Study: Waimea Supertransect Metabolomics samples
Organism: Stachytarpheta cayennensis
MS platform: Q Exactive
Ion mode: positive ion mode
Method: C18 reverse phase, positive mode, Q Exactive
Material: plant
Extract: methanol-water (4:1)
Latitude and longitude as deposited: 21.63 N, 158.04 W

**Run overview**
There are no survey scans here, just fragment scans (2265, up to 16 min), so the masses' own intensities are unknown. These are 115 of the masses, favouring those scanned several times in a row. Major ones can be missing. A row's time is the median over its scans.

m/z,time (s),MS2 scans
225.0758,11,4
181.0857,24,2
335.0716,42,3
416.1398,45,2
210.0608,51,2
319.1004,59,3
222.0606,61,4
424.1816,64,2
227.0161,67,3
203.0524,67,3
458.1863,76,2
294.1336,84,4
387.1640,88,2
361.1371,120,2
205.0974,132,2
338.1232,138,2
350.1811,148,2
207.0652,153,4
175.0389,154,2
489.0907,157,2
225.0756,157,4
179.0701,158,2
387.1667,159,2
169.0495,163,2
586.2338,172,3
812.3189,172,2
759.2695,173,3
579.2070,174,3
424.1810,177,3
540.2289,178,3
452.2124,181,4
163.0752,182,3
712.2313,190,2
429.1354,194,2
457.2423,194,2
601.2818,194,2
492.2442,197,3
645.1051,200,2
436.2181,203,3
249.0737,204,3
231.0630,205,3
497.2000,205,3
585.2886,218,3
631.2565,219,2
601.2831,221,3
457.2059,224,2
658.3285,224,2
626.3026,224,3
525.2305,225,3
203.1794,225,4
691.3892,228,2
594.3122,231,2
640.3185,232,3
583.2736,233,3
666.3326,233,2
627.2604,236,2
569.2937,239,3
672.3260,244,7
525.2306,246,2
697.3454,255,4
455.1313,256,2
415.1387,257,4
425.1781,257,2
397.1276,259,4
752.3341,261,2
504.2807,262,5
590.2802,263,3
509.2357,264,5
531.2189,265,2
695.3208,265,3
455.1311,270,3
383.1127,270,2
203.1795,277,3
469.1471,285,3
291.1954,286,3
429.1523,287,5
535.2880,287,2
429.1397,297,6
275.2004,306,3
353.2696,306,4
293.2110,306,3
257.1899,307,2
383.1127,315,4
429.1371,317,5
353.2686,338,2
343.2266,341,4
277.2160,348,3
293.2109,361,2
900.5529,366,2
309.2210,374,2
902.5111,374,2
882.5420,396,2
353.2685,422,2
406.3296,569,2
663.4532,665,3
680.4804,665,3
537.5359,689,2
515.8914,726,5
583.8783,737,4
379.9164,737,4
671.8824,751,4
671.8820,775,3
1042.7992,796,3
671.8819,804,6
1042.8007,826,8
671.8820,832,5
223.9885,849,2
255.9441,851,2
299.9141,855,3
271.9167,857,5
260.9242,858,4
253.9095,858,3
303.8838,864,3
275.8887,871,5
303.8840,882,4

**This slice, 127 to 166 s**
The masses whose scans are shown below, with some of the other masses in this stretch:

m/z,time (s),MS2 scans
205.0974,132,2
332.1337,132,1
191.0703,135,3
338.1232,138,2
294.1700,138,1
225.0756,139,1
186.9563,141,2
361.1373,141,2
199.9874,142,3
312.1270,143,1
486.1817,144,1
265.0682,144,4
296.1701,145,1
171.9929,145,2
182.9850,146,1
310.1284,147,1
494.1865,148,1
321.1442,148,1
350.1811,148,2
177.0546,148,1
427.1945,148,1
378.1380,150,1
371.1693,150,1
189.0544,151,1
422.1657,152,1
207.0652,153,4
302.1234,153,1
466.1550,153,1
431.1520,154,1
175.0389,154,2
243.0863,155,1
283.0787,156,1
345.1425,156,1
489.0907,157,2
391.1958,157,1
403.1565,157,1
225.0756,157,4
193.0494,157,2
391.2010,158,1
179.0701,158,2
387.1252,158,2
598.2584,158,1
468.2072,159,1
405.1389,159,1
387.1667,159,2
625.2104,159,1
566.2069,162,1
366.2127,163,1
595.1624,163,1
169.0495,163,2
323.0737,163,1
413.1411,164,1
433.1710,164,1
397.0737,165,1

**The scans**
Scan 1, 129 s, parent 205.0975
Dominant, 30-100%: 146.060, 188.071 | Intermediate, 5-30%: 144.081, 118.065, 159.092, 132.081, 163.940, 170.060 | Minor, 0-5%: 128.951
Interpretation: Tryptophan, C11H12N2O2, [M+H]+, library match (level 2). SMILES NC(Cc1c[nH]c2ccccc12)C(=O)O Alternative with the same formula: O=C(O)CNCc1c[nH]c2ccccc12. (Organoheterocyclic compounds / Indoles and derivatives).
Peak formulas, by exact mass: 188.071 = C11H10NO2+ (NH3 lost); 170.060 = C11H8NO+ (H2O + NH3 lost); 159.092 = C10H11N2+ (CH2O2 lost); 146.060 = C9H8NO+ (C2H5NO lost); 144.081 = C10H10N+ (CH3NO2 lost); 132.081 = C9H10N+ (C2H3NO2 lost); 118.065 = C8H8N+ (C3H5NO2 lost)

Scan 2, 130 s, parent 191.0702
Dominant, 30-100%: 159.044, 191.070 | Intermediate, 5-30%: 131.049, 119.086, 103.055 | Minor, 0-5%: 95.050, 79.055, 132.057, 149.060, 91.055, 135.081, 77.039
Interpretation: Level 3: related to the [M+H-H2O]+ ion of Sinapyl alcohol, COc1cc(C=CCO)cc(OC)c1O, with -H2 (-2.0157 Da). That gives C11H11O3+. The scaffold is a hypothesis.
Peak formulas, by exact mass: 191.070 = precursor; 159.044 = C10H7O2+ (CH4O lost); 149.060 = C9H9O2+ (C2H2O lost); 135.081 = C9H11O+ (C2O2 lost); 131.049 = C9H7O+ (C2H4O2 lost); 119.086 = C9H11+ (C2O3 lost); 103.055 = C8H7+ (C3H4O3 lost); 95.050 = C6H7O+ (C5H4O2 lost); 91.055 = C7H7+; 79.055 = C6H7+; 77.039 = C6H5+

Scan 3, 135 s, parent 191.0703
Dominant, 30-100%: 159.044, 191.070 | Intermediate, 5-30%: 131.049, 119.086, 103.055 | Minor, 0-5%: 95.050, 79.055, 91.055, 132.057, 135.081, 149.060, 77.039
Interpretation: Level 3: related to the [M+H-H2O]+ ion of Sinapyl alcohol, COc1cc(C=CCO)cc(OC)c1O, with -H2 (-2.0157 Da). Ion formula C11H11O3+. The scaffold is a hypothesis.
Peak formulas, by exact mass: 191.070 = precursor; 159.044 = C10H7O2+ (CH4O lost); 149.060 = C9H9O2+ (C2H2O lost); 135.081 = C9H11O+ (C2O2 lost); 131.049 = C9H7O+ (C2H4O2 lost); 119.086 = C9H11+ (C2O3 lost); 103.055 = C8H7+ (C3H4O3 lost); 95.050 = C6H7O+ (C5H4O2 lost); 91.055 = C7H7+; 79.055 = C6H7+; 77.039 = C6H5+

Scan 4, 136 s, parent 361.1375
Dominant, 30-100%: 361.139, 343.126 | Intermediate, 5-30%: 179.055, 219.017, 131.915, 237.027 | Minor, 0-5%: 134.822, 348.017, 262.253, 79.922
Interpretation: Ion formula probably C16H22N2NaO6+. Another ion of the same compound would help confirm this.
Peak formulas, by exact mass: 361.139 = precursor; 343.126 = C16H20N2NaO5+ (H2O lost); 237.027 = C10H7NO6+•; 179.055 = C6H11O6+

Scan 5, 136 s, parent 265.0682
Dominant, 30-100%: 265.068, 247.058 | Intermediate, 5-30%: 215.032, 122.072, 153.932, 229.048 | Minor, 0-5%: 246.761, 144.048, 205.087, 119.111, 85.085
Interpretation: Ion C11H14NaO6+, likely [M+Na]+ of C11H14O6; structure open.
Possible structures for C11H14O6 [M+Na]+ (probability): COC(=O)C1=COC(O)C2C(C)=CC(O)C12O: 11%; COC(=O)C1=COC(O)C2C1C=CC2(O)CO: 6%; COC(=O)C1=COC(O)=C2C(C)(O)CCC12O: 4%; COC(=O)C1=COC(O)C2C(CO)=CCC12O (in silico): 4%; something else: 75%
Peak formulas, by exact mass: 265.068 = precursor; 247.058 = C11H12NaO5+ (H2O lost)

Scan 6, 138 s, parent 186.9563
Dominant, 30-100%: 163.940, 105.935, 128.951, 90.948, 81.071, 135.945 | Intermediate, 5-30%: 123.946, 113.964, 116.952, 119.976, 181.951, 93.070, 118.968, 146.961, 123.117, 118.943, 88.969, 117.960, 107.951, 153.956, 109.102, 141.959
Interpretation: Likely inorganic or metal-containing ion.

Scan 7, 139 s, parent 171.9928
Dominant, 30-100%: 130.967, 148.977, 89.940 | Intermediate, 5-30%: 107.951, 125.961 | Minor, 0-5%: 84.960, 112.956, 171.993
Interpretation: Likely inorganic or metal-containing ion.

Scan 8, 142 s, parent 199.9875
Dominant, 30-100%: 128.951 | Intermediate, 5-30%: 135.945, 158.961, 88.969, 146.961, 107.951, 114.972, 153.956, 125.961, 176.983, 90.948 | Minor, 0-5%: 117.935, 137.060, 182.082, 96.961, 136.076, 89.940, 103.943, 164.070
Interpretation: Likely inorganic or metal-containing ion.

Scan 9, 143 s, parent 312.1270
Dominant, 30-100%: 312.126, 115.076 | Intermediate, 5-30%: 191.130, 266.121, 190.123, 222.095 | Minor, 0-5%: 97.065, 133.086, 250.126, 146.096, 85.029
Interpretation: Ion formula probably C14H19N2O6+. The selected precursor is its M+1 isotope peak.

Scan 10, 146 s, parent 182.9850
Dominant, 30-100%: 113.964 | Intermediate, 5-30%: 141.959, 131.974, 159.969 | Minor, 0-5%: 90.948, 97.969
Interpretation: Likely inorganic or metal-containing ion.

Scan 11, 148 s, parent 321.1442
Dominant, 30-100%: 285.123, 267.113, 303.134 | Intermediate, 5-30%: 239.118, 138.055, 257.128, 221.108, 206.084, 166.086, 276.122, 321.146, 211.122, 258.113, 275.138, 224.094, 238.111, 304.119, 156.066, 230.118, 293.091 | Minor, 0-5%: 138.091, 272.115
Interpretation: [M+H]+ of C16H20N2O5; a weak lead is Cc1ncc(CO)c(Cc2nc(C)c(O)c(CO)c2CO)c1O or something close to it. Likely class: Pyridines and derivatives.
Possible structures for C16H20N2O5 [M+H]+ (probability): Cc1ncc(CO)c(Cc2nc(C)c(O)c(CO)c2CO)c1O: 32%; Cc1ncc(CO)c(CO)c1Oc1c(C)ncc(CO)c1CO: 5%; Cc1ncc(Cc2nc(C)c(O)c(CO)c2CO)c(CO)c1O: 4%; something else: 59%
Peak formulas, by exact mass: 321.146 = precursor; 304.119 = C16H18NO5+ (NH3 lost); 303.134 = C16H19N2O4+ (H2O lost); 285.123 = C16H17N2O3+ (2 H2O lost); 267.113 = C16H15N2O2+ (3 H2O lost); 258.113 = C15H16NO3+ (CH5NO2 lost); 239.118 = C15H15N2O+; 230.118 = C14H16NO2+ (C2H5NO3 lost); 221.108 = C15H13N2+; 206.084 = C14H10N2+•; 166.086 = C9H12NO2+; 156.066 = C7H10NO3+; 138.091 = C8H12NO+; 138.055 = C7H8NO2+

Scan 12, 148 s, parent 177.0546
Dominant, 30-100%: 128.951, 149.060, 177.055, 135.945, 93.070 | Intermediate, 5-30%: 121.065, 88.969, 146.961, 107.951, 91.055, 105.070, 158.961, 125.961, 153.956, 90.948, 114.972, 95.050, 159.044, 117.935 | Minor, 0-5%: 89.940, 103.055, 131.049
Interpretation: Ion formula probably C10H9O3+. Some main peaks are unassigned, so the spectrum may be mixed.

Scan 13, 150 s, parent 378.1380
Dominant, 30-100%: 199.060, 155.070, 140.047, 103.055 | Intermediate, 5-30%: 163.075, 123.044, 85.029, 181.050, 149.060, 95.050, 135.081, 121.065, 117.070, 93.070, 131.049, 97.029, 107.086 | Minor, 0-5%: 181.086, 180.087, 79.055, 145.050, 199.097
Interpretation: Ion C15H24NO10+, likely [M+NH4]+ of C15H20O10; structure open.
Peak formulas, by exact mass: 199.060 = C9H11O5+; 181.050 = C9H9O4+; 163.075 = C10H11O2+; 155.070 = C8H11O3+; 149.060 = C9H9O2+; 140.047 = C7H8O3+•; 135.081 = C9H11O+; 131.049 = C9H7O+; 123.044 = C7H7O2+; 121.065 = C8H9O+; 117.070 = C9H9+; 107.086 = C8H11+; 103.055 = C8H7+; 97.029 = C5H5O2+; 95.050 = C6H7O+; 93.070 = C7H9+; 85.029 = C4H5O2+

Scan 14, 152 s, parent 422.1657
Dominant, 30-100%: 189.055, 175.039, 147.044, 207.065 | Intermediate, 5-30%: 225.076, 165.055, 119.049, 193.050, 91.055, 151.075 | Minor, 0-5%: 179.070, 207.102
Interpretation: [M+NH4]+ of C17H24O11; a weak lead is gardenoside, COC(=O)C1=COC(OC2OC(CO)C(O)C(O)C2O)C2C1C=CC2(O)CO or something close to it. Likely class: Prenol lipids.
Peak formulas, by exact mass: 225.076 = C11H13O5+; 207.065 = C11H11O4+; 193.050 = C10H9O4+; 189.055 = C11H9O3+; 175.039 = C10H7O3+; 165.055 = C9H9O3+; 151.075 = C9H11O2+; 147.044 = C9H7O2+; 119.049 = C8H7O+; 91.055 = C7H7+

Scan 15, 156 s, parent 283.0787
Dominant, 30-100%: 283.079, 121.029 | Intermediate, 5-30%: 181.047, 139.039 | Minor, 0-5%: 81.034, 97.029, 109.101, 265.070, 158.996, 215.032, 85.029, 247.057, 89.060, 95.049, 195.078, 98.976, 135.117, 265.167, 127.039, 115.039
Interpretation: Ion C11H16NaO7+, likely [M+Na]+ of C11H16O7; structure open.
Peak formulas, by exact mass: 283.079 = precursor; 181.047 = C7H10NaO4+; 139.039 = C7H7O3+; 121.029 = C7H5O2+; 109.101 = C8H13+; 97.029 = C5H5O2+; 85.029 = C4H5O2+; 81.034 = C5H5O+

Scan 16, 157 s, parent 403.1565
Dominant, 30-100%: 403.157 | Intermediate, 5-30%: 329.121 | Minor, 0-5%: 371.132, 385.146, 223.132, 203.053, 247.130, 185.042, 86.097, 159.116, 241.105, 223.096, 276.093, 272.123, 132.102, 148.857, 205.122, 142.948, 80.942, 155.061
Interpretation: Ion formula probably C16H28NaO10+. A better scan would help confirm this.
Peak formulas, by exact mass: 403.157 = precursor; 385.146 = C16H26NaO9+ (H2O lost); 371.132 = C15H24NaO9+ (CH4O lost); 329.121 = C13H22NaO8+ (C3H6O2 lost); 241.105 = C10H18NaO5+; 223.132 = C11H20NaO3+; 205.122 = C13H17O2+; 203.053 = C6H12NaO6+; 185.042 = C6H10NaO5+; 159.116 = C12H15+

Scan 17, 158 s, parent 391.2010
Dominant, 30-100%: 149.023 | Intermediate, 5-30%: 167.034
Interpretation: Ranked ion formulas (unconfirmed): C16H31N4O5S+ 0.14.

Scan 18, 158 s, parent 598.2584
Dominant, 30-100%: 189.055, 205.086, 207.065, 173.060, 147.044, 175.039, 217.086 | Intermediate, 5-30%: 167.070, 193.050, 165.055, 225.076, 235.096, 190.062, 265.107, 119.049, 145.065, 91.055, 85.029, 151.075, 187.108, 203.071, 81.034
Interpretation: Ranked ion formulas (unconfirmed): C39H36NO5+ 0.72; C31H40N3O7S+ 0.17. Under C39H36NO5+: fragments: 265.107 C14H17O5+, 235.096 C13H15O4+, 225.076 C11H13O5+, 217.086 C13H13O3+, 207.065 C11H11O4+, 205.086 C12H13O3+, 203.071 C12H11O3+, 193.050 C10H9O4+, 189.055 C11H9O3+, 175.039 C10H7O3+, 173.060 C11H9O2+, 167.070 C9H11O3+, 165.055 C9H9O3+, 151.075 C9H11O2+, 147.044 C9H7O2+, 145.065 C10H9O+, 119.049 C8H7O+, 91.055 C7H7+, 85.029 C4H5O2+, 81.034 C5H5O+.

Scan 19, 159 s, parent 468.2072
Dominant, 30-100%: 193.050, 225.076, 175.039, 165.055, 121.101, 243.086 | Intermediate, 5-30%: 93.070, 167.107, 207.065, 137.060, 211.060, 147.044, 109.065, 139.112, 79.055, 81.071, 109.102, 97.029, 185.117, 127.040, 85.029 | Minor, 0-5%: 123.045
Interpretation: Ion C19H34NO12+, likely [M+NH4]+ of C19H30O12; structure open.
Peak formulas, by exact mass: 243.086 = C11H15O6+; 225.076 = C11H13O5+; 211.060 = C10H11O5+; 207.065 = C11H11O4+; 193.050 = C10H9O4+; 185.117 = C10H17O3+; 175.039 = C10H7O3+; 167.107 = C10H15O2+; 165.055 = C9H9O3+; 147.044 = C9H7O2+; 139.112 = C9H15O+; 137.060 = C8H9O2+; 127.040 = C6H7O3+; 123.045 = C7H7O2+; 121.101 = C9H13+; 109.102 = C8H13+; 109.065 = C7H9O+; 97.029 = C5H5O2+; 93.070 = C7H9+; 85.029 = C4H5O2+; 81.071 = C6H9+; 79.055 = C6H7+

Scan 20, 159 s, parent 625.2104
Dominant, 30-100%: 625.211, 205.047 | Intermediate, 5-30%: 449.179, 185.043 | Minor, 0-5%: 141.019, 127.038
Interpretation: Ion formula probably C27H38NaO15+.
Peak formulas, by exact mass: 625.211 = precursor; 449.179 = C21H30NaO9+; 205.047 = C9H10NaO4+; 185.043 = C6H10NaO5+; 141.019 = C6H5O4+; 127.038 = C4H8NaO3+

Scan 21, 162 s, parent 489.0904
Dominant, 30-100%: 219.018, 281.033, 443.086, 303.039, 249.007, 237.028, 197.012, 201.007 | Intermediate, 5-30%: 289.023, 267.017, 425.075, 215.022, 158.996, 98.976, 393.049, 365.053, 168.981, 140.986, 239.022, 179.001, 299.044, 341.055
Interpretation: Likely metal adduct ion.

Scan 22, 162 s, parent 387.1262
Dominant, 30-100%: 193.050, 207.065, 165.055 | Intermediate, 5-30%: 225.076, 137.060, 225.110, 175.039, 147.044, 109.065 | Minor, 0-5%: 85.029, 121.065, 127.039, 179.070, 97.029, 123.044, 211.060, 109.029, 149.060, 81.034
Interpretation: Ion formula probably C17H23O10+.
Peak formulas, by exact mass: 225.076 = C11H13O5+; 207.065 = C11H11O4+; 193.050 = C10H9O4+; 179.070 = C10H11O3+; 175.039 = C10H7O3+; 165.055 = C9H9O3+; 147.044 = C9H7O2+; 137.060 = C8H9O2+; 127.039 = C6H7O3+; 121.065 = C8H9O+; 109.065 = C7H9O+; 85.029 = C4H5O2+

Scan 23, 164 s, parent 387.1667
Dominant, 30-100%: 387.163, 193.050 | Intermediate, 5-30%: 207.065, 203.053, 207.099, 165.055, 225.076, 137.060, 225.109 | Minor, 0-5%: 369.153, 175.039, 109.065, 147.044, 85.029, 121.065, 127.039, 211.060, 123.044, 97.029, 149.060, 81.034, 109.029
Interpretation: By mass alone: 121.065 C8H9O+, 109.065 C7H9O+, 85.029 C4H5O2+.

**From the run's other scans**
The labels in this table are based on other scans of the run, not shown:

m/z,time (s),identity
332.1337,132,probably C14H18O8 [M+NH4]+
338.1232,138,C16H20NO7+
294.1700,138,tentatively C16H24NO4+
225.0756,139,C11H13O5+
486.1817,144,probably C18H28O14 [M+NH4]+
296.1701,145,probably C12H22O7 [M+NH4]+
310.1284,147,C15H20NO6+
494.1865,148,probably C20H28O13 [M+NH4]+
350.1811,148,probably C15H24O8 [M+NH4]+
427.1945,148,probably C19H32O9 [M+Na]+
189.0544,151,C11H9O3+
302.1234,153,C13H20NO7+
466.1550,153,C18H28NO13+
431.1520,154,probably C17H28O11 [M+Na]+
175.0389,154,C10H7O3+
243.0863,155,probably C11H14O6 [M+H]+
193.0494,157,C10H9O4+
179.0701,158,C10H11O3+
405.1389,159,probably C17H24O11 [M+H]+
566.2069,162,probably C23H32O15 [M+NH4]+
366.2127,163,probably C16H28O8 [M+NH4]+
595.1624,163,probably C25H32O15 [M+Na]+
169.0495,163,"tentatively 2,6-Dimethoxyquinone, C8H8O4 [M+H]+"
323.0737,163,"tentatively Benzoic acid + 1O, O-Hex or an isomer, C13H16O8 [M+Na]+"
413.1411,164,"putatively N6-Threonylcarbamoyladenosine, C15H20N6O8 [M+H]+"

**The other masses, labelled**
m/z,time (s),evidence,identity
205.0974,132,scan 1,"putatively Tryptophan or an isomer, C11H12N2O2 [M+H]+"
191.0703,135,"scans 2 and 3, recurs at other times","C11H11O3+ (perhaps background, or a peak's tail)"
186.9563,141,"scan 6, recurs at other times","probably an inorganic or metal-containing ion (perhaps background, or a peak's tail)"
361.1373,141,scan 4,tentatively C16H22N2NaO6+
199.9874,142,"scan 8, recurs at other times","probably an inorganic or metal-containing ion (perhaps background, or a peak's tail)"
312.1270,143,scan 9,perhaps an isotope peak of C14H19N2O6+
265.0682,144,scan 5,probably C11H14O6 [M+Na]+
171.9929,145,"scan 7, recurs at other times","probably an inorganic or metal-containing ion (perhaps background, or a peak's tail)"
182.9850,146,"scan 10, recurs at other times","probably an inorganic or metal-containing ion (perhaps background, or a peak's tail)"
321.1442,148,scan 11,"tentatively Cc1ncc(CO)c(Cc2nc(C)c(O)c(CO)c2CO)c1O or an isomer, C16H20N2O5 [M+H]+"
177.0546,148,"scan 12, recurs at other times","tentatively C10H9O3+ (the spectrum may be mixed) (perhaps background, or a peak's tail)"
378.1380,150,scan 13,probably C15H20O10 [M+NH4]+
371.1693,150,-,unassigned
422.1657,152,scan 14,"tentatively gardenoside or an isomer, C17H24O11 [M+NH4]+"
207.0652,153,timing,probably [M+H-2H2O]+ of the molecule that gives 243.0863 (C11H14O6)
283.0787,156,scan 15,probably C11H16O7 [M+Na]+
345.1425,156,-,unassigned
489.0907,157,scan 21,probably a metal adduct ion
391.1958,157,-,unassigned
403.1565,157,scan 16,tentatively C16H28NaO10+
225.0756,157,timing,probably [M+H-H2O]+ of the molecule that gives 243.0863 (C11H14O6)
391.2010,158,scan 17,unassigned
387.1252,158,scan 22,tentatively C17H23O10+
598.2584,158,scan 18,unassigned
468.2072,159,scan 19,probably C19H30O12 [M+NH4]+
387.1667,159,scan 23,unassigned
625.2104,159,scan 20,tentatively C27H38NaO15+
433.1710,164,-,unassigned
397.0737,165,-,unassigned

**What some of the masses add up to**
- At 155 s, 3 masses probably come from one molecule, C11H14O6: 243.0863 [M+H]+, 225.0756 [M+H-H2O]+ and 207.0652 [M+H-2H2O]+.